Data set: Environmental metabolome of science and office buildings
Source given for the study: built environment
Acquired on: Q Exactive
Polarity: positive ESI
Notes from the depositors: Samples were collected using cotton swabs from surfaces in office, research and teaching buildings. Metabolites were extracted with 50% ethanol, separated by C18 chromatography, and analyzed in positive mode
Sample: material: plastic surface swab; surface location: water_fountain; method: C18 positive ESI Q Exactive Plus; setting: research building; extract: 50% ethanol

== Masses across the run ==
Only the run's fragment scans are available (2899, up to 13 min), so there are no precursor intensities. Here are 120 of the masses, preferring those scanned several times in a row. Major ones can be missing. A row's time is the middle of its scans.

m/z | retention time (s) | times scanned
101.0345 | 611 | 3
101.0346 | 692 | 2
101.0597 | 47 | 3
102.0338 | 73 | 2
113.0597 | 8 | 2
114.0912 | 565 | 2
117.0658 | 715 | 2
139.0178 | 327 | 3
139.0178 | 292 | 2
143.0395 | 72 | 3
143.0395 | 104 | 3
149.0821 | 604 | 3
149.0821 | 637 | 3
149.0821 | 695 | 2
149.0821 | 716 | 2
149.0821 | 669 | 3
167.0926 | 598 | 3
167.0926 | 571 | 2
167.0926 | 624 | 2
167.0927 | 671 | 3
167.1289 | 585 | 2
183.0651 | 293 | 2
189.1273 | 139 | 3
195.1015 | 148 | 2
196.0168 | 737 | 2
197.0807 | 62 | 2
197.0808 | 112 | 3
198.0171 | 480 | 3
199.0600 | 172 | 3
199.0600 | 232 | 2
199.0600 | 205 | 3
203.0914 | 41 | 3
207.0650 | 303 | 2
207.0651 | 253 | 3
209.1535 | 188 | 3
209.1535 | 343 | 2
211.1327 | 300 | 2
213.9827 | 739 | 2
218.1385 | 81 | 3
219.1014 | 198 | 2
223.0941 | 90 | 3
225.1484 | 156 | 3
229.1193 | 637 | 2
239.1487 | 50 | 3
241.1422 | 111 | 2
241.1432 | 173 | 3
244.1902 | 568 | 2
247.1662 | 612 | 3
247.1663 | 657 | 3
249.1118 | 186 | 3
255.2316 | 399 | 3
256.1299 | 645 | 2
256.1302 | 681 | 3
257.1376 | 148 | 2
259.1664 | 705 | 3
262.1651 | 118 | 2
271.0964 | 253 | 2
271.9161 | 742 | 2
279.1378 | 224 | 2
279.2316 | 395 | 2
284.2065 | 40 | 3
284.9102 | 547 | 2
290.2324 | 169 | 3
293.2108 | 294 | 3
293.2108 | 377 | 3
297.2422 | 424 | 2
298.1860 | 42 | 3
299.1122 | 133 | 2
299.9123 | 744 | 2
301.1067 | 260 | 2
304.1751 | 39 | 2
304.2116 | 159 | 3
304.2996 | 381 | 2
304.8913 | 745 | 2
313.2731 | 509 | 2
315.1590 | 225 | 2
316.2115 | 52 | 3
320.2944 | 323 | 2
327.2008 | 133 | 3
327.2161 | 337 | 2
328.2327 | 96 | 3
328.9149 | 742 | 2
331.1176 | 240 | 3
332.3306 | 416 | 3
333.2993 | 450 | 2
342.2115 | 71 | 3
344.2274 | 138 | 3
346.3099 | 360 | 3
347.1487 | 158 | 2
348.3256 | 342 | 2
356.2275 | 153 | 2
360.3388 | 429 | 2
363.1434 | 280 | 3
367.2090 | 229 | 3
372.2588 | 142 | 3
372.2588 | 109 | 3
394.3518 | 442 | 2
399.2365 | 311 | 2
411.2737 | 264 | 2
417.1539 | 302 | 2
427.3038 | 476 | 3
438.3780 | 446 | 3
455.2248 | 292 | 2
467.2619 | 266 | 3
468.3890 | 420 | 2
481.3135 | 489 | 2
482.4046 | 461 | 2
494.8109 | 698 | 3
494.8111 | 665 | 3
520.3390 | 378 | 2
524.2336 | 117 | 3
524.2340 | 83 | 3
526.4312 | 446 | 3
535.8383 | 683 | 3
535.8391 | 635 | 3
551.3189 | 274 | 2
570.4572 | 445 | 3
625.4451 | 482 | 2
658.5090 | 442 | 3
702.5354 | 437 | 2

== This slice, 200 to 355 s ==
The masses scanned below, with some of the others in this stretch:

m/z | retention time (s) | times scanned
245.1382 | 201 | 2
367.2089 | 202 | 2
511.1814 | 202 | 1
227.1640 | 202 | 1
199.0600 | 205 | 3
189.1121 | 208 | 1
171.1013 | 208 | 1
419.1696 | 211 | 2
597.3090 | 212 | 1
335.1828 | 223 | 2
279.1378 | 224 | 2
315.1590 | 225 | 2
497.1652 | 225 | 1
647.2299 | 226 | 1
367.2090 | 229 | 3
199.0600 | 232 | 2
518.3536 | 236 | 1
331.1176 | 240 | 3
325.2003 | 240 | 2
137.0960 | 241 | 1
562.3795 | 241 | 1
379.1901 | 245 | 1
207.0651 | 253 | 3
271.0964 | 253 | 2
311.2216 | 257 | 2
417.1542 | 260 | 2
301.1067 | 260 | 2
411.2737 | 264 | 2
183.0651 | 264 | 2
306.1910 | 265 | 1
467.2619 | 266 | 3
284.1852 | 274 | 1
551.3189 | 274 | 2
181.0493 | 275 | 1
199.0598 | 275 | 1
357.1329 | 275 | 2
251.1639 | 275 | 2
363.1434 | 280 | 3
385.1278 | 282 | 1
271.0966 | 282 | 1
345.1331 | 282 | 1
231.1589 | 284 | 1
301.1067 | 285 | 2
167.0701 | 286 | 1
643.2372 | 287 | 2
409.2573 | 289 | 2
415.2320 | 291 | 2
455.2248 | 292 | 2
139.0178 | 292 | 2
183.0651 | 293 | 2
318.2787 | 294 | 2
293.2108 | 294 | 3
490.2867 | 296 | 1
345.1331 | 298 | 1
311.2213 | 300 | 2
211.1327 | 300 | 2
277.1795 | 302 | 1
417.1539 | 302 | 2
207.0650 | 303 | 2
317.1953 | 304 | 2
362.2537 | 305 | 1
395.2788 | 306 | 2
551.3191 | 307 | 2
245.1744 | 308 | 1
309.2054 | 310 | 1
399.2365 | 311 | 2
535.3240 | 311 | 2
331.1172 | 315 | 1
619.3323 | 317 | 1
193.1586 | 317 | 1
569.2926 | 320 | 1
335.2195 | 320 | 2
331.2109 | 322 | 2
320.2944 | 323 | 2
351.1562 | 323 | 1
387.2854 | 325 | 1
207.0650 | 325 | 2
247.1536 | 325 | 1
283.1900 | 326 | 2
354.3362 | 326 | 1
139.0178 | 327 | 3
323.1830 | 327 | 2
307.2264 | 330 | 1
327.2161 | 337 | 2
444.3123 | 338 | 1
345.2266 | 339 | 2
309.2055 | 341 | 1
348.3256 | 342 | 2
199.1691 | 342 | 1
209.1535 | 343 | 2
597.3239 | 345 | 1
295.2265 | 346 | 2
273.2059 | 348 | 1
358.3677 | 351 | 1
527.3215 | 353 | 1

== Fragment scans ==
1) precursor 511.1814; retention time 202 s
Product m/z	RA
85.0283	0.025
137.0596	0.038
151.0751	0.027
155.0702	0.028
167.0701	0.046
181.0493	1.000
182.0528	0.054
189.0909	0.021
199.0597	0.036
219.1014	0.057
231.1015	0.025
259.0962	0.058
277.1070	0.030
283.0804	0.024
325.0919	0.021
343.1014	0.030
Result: Fragment formulas: 259.0962 C15H15O4+, 219.1014 C13H15O3+, 181.0493 C9H9O4+, 167.0701 C9H11O3+. Ion C24H31O12+, likely [M+H]+ of C24H30O12; structure open. Likely class: Tannins.

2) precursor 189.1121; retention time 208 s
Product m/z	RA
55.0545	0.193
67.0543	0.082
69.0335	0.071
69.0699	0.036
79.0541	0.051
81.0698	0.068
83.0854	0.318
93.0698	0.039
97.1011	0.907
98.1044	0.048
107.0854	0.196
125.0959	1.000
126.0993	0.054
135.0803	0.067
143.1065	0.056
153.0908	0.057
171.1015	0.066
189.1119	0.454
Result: Fragments: 125.0959 C8H13O+, 97.1011 C7H13+, 83.0854 C6H11+. [M+H]+ of Azelaic acid (C9H16O4); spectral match. O=C(O)CCCCCCCC(=O)O. Belongs to Lipids and lipid-like molecules / Fatty Acyls.

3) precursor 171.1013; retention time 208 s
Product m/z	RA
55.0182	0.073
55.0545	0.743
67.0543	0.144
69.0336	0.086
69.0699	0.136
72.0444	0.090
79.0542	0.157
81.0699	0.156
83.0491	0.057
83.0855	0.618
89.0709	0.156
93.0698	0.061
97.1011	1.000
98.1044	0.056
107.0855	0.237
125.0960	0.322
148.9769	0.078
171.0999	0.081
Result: Comes out with scan 2, and together they fit one molecule, C9H16O4, as [M+H]+ there and [M+H-H2O]+ here. So this ion is probably C9H15O3+.

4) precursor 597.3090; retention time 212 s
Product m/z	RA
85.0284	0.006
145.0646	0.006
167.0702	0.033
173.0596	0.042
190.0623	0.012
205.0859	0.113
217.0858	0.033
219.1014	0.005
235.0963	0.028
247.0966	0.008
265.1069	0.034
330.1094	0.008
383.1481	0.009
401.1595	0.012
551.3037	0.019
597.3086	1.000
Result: Losses from the precursor: CH2O2 to 551.3037. Ion C25H50NaO14+, likely [M+Na]+ of C25H50O14; structure open. Likely class: Carboxylic acids and derivatives. This ion alone may not settle the call.

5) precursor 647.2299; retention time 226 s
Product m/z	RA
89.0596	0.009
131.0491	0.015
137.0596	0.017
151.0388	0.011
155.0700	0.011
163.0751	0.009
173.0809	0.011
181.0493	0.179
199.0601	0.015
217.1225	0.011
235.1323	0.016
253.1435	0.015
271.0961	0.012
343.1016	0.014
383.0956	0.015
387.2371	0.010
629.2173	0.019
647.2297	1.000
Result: Ion C30H40NaO14+, likely [M+Na]+ of C30H40O14; structure open.
Structure candidates for C30H40O14 [M+Na]+, most likely first: COc1cc(C(=O)OCC2OC(OC3CC4(C)COC(C)(C3)C4(O)C=CC(C)=CC(=O)O)C(O)C(O)C2O)cc(OC)c1O 0.40 | something else 0.60

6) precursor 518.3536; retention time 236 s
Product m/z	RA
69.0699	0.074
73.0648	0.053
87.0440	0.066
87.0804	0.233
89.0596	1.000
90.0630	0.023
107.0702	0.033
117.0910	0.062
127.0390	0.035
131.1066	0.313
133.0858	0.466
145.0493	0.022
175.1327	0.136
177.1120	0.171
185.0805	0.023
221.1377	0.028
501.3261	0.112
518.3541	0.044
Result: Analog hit: dodecaethylene glycol | OCCOCCOCCOCCOCCOCCOCCOCCOCCOCCOCCOCCO | [M+NH4]+ | delta -46.0055 | -CH2O2. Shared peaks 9, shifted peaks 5. Formula C23H48O11, [M+NH4]+. Treat the relationship as a lead only.

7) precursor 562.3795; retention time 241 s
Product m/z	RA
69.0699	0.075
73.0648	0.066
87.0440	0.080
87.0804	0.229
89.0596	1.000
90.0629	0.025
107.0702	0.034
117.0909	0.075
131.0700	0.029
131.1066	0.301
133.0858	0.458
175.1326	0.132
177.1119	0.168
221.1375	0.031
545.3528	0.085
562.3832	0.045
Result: Ion C25H56NO12+, likely [M+NH4]+ of C25H52O12; structure open. Likely class: Organooxygen compounds.
Structure candidates for C25H52O12 [M+NH4]+, most likely first: CCCOCCOCCOCCOCCOCCOCCOCCOCCOCCOCCOCCO 0.43 | CC(C)OCCOCCOCCOCCOCCOCCOCCOCCOCCOCCOCCO 0.24 | something else 0.33

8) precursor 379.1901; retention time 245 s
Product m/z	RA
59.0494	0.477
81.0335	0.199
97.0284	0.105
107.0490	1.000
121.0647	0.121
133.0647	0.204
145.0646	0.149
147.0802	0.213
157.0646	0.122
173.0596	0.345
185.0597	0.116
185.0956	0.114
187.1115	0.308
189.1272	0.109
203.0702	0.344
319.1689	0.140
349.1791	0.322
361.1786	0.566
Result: Assigned ions: 361.1786 C24H25O3+, 173.0596 C11H9O2+, 107.0490 C7H7O+, 59.0494 C3H7O+. The ion is C24H27O4+.

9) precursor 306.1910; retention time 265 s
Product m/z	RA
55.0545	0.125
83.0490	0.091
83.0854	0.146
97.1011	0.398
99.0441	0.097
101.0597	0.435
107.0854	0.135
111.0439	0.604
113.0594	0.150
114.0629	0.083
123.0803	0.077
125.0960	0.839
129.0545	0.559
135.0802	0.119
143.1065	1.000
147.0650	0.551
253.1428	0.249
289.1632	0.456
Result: The ion is C14H28NO6+.

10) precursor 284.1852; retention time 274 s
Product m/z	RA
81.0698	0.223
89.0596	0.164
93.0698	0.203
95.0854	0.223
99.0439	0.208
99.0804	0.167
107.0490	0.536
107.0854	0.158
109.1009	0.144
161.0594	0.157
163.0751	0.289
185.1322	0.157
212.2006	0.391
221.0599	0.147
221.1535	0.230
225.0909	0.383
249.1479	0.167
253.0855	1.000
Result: Losses from the precursor: H2O + NH3 to 249.1479. Best ion formula, uncertain: C15H26NO4+.

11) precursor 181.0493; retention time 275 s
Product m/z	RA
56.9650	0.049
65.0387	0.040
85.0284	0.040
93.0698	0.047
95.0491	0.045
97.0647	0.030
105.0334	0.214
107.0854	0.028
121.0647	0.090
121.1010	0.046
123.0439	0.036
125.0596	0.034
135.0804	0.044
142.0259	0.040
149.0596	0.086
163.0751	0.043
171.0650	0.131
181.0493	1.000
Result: The ion is C9H9O4+. May be an in-source fragment.

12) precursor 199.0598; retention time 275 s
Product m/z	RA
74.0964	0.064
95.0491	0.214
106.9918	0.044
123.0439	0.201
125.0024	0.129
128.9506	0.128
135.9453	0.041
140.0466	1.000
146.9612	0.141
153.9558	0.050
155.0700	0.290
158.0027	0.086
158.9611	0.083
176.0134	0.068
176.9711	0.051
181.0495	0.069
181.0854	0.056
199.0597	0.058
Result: Losses from the precursor: CO2 to 155.0700. Tentatively Syringic acid, COc1cc(C(=O)O)cc(OC)c1O or a related isomer (C9H10O5, [M+H]+). Likely class: Benzene and substituted derivatives.
Structure candidates for C9H10O5 [M+H]+, most likely first: Syringic acid, COc1cc(C(=O)O)cc(OC)c1O 0.40 | 3-Hydroxy-4,5-dimethoxybenzoic acid, COc1cc(C(=O)O)cc(O)c1OC 0.18 | something else 0.42

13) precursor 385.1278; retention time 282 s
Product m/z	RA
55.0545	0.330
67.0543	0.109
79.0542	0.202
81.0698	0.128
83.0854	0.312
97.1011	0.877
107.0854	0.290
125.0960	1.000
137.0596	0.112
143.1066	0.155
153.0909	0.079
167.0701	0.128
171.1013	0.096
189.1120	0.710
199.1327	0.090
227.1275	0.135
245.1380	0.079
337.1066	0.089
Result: Fragments: 125.0960 C8H13O+, 97.1011 C7H13+, 55.0545 C4H7+. Formula only (level 4): ion C21H21O7+; adduct uncertain.

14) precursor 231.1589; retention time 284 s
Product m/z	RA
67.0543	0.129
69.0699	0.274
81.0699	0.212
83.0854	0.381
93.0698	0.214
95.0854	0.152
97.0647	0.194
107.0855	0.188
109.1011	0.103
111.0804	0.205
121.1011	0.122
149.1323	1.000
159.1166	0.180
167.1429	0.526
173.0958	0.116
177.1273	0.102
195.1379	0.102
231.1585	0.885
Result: Ion C12H23O4+, likely [M+H]+ of C12H22O4; structure open. Likely class: Fatty Acyls.
Structure candidates for C12H22O4 [M+H]+, most likely first: Dodecanedioic acid, O=C(O)CCCCCCCCCCC(=O)O 0.39 | something else 0.61

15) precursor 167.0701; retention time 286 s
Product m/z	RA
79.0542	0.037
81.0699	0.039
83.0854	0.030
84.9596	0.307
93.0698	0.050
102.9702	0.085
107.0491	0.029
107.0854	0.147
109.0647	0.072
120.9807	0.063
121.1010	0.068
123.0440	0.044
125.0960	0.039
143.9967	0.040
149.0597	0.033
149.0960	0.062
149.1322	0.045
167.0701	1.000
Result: Losses from the precursor: H2O to 149.0597, C2H2O3 to 93.0698, C3H2O3 to 81.0699. The ion is C9H11O3+.

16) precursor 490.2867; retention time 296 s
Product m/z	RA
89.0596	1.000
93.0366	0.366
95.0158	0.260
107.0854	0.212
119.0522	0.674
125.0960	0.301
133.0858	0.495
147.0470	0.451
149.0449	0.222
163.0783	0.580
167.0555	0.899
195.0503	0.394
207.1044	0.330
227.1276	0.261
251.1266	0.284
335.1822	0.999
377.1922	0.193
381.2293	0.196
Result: Fragments with one fitting formula: 133.0858 C6H13O3+, 125.0960 C8H13O+, 107.0854 C8H11+, 89.0596 C4H9O2+.

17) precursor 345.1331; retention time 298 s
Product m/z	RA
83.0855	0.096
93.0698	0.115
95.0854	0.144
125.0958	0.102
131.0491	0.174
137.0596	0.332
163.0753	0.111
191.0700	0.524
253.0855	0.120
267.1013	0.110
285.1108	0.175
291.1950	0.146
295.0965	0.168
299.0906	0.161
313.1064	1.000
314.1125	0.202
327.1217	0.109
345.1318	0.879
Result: The ion is C19H21O6+.

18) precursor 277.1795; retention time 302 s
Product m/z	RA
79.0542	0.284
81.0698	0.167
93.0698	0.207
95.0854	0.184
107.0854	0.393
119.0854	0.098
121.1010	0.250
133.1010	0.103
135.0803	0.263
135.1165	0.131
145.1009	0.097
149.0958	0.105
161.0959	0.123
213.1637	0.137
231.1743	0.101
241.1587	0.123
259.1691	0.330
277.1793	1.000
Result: Level 3: related to the [M+H]+ ion of 8-[3-oxo-2-[(E)-pent-2-enyl]cyclopenten-1-yl]octanoic acid, CCC=CCC1=C(CCCCCCCC(=O)O)CCC1=O, with -CH4 (-16.0313 Da). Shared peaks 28, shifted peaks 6. Likely C17H24O3, observed as [M+H]+. The scaffold is a hypothesis.

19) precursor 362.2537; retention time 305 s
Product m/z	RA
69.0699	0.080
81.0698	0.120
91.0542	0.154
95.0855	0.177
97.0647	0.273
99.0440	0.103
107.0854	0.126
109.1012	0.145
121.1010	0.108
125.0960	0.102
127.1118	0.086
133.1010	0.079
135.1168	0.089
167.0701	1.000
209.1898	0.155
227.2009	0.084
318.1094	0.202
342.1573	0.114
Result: Best ion formula, uncertain: C18H36NO6+. This ion alone may not settle the call.

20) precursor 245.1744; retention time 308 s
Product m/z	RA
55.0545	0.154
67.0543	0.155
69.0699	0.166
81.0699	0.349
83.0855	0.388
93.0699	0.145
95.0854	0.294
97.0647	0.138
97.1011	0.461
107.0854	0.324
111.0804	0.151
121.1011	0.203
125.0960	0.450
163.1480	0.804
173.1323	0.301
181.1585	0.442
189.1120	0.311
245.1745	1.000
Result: [M+H]+ of Brassylic acid (C13H24O4); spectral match. O=C(O)CCCCCCCCCCCC(=O)O The spectrum does not place double bonds or branches. Class: Fatty Acyls.

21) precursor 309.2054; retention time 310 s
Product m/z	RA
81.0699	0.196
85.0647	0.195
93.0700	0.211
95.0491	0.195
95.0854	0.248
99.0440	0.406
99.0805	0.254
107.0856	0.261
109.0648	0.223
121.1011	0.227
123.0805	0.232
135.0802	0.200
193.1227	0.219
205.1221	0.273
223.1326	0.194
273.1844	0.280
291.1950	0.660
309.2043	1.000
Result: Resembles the [M+H-H2O]+ spectrum of FA 18:3;O2 (m/z 293.2111); the precursor differs by +O. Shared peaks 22, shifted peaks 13. That gives C18H29O4+. Treat the relationship as a lead only.

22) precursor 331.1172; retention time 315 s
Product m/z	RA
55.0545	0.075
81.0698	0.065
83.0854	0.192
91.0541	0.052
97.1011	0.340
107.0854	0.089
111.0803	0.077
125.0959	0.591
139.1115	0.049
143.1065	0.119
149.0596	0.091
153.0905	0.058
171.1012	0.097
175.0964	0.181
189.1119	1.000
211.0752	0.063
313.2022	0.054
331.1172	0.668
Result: Ion C18H19O6+, likely [M+H]+ of C18H18O6; structure open.

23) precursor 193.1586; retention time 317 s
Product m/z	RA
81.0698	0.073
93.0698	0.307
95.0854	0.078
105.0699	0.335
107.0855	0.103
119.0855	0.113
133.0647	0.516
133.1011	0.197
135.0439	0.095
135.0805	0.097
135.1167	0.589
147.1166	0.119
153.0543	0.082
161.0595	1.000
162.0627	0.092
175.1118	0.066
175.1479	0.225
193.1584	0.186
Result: Losses from the precursor: H2O to 175.1479, C2H6O to 147.1166. Ion C13H21O+, likely [M+H]+ of C13H20O; structure open.
Structure candidates for C13H20O [M+H]+, most likely first: Ionone, CC(=O)C=CC1C(C)=CCCC1(C)C 0.05 | 1-(3-methyl-6-prop-1-en-2-ylcyclohex-2-en-1-yl)propan-2-one, C=C(C)C1CCC(C)=CC1CC(C)=O 0.05 | pseudoionone, CC(=O)C=CC=C(C)CCC=C(C)C 0.04 | something else 0.86

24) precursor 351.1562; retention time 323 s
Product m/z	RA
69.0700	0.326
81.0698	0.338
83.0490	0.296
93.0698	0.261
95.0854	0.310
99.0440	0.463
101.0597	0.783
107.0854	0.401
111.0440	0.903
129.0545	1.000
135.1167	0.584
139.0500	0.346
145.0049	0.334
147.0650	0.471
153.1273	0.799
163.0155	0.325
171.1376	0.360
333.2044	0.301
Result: Assigned ions: 153.1273 C10H17O+, 147.0650 C6H11O4+, 135.1167 C10H15+, 129.0545 C6H9O3+, 111.0440 C6H7O2+, 101.0597 C5H9O2+. Best ion formula, uncertain: C20H24NaO4+.

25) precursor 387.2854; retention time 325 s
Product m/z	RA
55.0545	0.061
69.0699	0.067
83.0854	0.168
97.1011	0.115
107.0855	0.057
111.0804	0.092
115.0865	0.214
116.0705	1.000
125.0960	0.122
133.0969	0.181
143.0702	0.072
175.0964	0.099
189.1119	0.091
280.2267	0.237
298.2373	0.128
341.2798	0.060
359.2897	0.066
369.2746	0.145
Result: Assigned ions: 280.2267 C17H30NO2+, 116.0705 C5H10NO2+. Best ion formula, uncertain: C20H39N2O5+. Likely class: Carboxylic acids and derivatives.
Structure candidates for C20H38N2O5 [M+H]+, most likely first: NCCCC(NC(=O)CCCCCCCCCCCCCC(=O)O)C(=O)O (in silico) 0.15 | something else 0.85

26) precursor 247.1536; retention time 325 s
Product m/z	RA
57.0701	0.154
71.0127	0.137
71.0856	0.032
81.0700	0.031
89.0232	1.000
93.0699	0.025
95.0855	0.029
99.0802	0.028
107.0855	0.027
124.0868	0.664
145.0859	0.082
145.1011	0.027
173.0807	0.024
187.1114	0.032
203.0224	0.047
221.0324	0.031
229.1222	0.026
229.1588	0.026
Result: [M+H]+ of C12H22O5; best candidate, uncertain: dibutyl (s)-malate, CCCCOC(=O)CC(O)C(=O)OCCCC.
Structure candidates for C12H22O5 [M+H]+, most likely first: dibutyl (s)-malate, CCCCOC(=O)CC(O)C(=O)OCCCC 0.65 | something else 0.35

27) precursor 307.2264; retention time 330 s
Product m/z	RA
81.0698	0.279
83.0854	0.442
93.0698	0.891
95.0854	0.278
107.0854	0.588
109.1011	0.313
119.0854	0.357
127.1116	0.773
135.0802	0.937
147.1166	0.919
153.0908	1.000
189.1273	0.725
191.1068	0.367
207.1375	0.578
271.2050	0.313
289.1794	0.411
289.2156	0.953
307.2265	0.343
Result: The ion is C19H31O3+.

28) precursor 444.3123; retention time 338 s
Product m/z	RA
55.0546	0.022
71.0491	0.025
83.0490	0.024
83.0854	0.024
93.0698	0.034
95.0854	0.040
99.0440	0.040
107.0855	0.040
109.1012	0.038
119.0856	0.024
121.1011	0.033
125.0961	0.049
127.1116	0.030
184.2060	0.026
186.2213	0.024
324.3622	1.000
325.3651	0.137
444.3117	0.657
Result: Ranked ion formulas (unconfirmed): C24H46NO4S+, score 0.68. Top candidate: [M+H]+ of C24H45NO4S. Assuming C24H46NO4S+: assigned ions: 324.3622 C22H46N+, 125.0961 C8H13O+, 99.0440 C5H7O2+.

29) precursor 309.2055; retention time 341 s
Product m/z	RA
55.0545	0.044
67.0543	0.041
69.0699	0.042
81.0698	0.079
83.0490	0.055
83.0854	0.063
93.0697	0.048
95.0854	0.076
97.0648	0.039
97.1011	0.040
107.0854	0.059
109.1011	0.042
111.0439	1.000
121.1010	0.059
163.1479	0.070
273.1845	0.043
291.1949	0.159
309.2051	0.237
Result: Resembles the [M+H-H2O]+ spectrum of FA 18:3;O2 (m/z 293.2111); the precursor differs by +O. 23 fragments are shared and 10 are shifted. That gives C18H29O4+. The link is tentative.

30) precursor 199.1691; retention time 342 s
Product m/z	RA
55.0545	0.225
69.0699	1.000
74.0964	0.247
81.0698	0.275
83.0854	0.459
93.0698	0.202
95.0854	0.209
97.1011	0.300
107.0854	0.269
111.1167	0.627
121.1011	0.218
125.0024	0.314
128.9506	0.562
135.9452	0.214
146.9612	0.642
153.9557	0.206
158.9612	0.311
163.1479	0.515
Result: Assigned ions: 163.1479 C12H19+, 111.1167 C8H15+, 69.0699 C5H9+. The ion is C12H23O2+. May be an in-source fragment.

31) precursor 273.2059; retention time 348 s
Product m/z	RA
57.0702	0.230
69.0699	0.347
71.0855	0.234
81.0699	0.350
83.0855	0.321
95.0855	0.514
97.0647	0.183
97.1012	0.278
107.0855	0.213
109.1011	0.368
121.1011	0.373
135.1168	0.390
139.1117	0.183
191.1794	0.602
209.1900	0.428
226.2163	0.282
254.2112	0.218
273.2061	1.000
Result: Ion C15H29O4+, likely [M+H]+ of C15H28O4; structure open.
Structure candidates for C15H28O4 [M+H]+, most likely first: Pentadecanedioic acid, O=C(O)CCCCCCCCCCCCCC(=O)O 0.46 | something else 0.54

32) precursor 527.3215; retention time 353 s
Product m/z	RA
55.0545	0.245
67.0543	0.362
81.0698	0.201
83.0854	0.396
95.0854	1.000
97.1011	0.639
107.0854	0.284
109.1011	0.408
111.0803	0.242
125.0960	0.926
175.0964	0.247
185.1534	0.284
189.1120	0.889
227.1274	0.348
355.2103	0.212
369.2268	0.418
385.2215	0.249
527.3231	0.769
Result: Formula only (level 4): ion C28H47O9+; adduct uncertain.

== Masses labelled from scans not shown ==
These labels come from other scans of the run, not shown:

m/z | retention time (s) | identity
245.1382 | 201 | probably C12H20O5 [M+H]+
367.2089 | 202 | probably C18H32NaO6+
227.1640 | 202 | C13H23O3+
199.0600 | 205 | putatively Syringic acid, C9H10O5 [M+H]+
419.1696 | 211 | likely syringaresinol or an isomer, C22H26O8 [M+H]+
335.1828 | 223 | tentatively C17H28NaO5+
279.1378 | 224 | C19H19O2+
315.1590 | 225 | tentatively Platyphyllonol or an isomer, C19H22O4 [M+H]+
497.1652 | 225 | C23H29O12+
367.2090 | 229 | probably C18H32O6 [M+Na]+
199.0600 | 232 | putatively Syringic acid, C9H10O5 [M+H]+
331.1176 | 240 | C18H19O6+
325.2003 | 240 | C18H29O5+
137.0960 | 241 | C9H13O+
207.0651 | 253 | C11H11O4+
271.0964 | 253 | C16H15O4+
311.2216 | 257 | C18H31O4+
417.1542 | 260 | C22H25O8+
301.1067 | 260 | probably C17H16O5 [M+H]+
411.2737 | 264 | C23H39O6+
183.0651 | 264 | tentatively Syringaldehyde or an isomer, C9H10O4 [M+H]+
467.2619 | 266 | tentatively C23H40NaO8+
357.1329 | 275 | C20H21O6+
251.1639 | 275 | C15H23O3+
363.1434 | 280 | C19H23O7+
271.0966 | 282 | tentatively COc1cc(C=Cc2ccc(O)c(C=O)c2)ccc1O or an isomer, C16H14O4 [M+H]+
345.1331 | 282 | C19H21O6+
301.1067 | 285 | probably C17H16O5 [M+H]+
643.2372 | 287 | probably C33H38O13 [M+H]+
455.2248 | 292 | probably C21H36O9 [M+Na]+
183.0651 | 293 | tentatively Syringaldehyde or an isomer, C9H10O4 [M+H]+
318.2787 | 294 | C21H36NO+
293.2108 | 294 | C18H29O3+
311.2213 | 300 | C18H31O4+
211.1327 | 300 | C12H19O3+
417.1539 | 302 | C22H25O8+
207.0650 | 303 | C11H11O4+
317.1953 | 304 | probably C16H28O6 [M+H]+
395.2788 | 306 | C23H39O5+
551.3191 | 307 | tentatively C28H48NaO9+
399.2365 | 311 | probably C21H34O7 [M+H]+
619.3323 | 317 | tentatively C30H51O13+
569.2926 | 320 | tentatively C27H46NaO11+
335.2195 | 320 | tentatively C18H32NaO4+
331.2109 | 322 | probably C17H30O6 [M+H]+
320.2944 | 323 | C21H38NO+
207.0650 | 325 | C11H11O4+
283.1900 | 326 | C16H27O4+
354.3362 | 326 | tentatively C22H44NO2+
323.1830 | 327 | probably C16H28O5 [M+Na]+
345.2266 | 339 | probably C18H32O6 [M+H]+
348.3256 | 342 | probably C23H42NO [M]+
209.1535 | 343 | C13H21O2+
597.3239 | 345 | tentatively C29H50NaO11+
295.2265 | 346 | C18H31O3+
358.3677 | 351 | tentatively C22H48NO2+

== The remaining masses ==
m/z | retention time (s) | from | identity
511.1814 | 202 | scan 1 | probably C24H30O12 [M+H]+
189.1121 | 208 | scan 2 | putatively Azelaic acid, C9H16O4 [M+H]+
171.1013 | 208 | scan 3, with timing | probably [M+H-H2O]+ of the molecule that gives 189.1121 (putatively Azelaic acid)
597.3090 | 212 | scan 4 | probably C25H50O14 [M+Na]+
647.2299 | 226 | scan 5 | probably C30H40O14 [M+Na]+
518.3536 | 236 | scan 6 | probably C23H48O11 [M+NH4]+
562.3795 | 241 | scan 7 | probably C25H52O12 [M+NH4]+
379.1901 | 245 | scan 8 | C24H27O4+
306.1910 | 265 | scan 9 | C14H28NO6+
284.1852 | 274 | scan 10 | tentatively C15H26NO4+
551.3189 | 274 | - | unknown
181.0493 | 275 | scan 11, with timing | probably [M+H-H2O]+ of the molecule that gives 199.0598 (tentatively Syringic acid or an isomer)
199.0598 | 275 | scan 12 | tentatively Syringic acid or an isomer, C9H10O5 [M+H]+
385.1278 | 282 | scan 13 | C21H21O7+
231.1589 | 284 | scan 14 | probably C12H22O4 [M+H]+
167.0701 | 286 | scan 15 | probably C9H11O3+
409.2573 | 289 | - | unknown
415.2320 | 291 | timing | probably [M+H-H2O]+ of the molecule that gives 455.2248 (C21H36O9)
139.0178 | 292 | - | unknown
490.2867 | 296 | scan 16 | unknown
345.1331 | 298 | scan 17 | C19H21O6+
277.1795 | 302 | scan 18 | probably C17H24O3 [M+H]+
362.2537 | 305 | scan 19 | tentatively C18H36NO6+
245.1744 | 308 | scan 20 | putatively Brassylic acid or an isomer, C13H24O4 [M+H]+, usually a lab contaminant
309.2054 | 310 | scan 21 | C18H29O4+
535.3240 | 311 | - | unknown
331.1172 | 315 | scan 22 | probably C18H18O6 [M+H]+
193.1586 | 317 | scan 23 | probably C13H20O [M+H]+
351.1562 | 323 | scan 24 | tentatively C20H24NaO4+
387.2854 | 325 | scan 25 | tentatively C20H39N2O5+
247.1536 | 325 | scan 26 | tentatively dibutyl (s)-malate, C12H22O5 [M+H]+, usually a lab contaminant
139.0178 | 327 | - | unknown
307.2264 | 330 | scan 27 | C19H31O3+
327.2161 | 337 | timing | probably [M+H-H2O]+ of the molecule that gives 345.2266 (C18H32O6)
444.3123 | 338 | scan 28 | unknown
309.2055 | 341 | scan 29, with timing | probably [M+H-2H2O]+ of the molecule that gives 345.2266 (C18H32O6)
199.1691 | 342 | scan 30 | C12H23O2+
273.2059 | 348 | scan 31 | probably C15H28O4 [M+H]+
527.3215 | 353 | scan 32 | C28H47O9+

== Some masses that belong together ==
- At 208 s, 2 masses probably come from one molecule, putatively Azelaic acid (C9H16O4): 189.1121 [M+H]+ and 171.1013 [M+H-H2O]+.
- At 275 s, 2 masses probably come from one molecule, tentatively Syringic acid or an isomer (C9H10O5): 199.0598 [M+H]+ and 181.0493 [M+H-H2O]+.
- At 292 s, 2 masses probably come from one molecule, C21H36O9: 455.2248 [M+Na]+ and 415.2320 [M+H-H2O]+.
- At 339 s, 3 masses probably come from one molecule, C18H32O6: 345.2266 [M+H]+, 327.2161 [M+H-H2O]+ and 309.2055 [M+H-2H2O]+.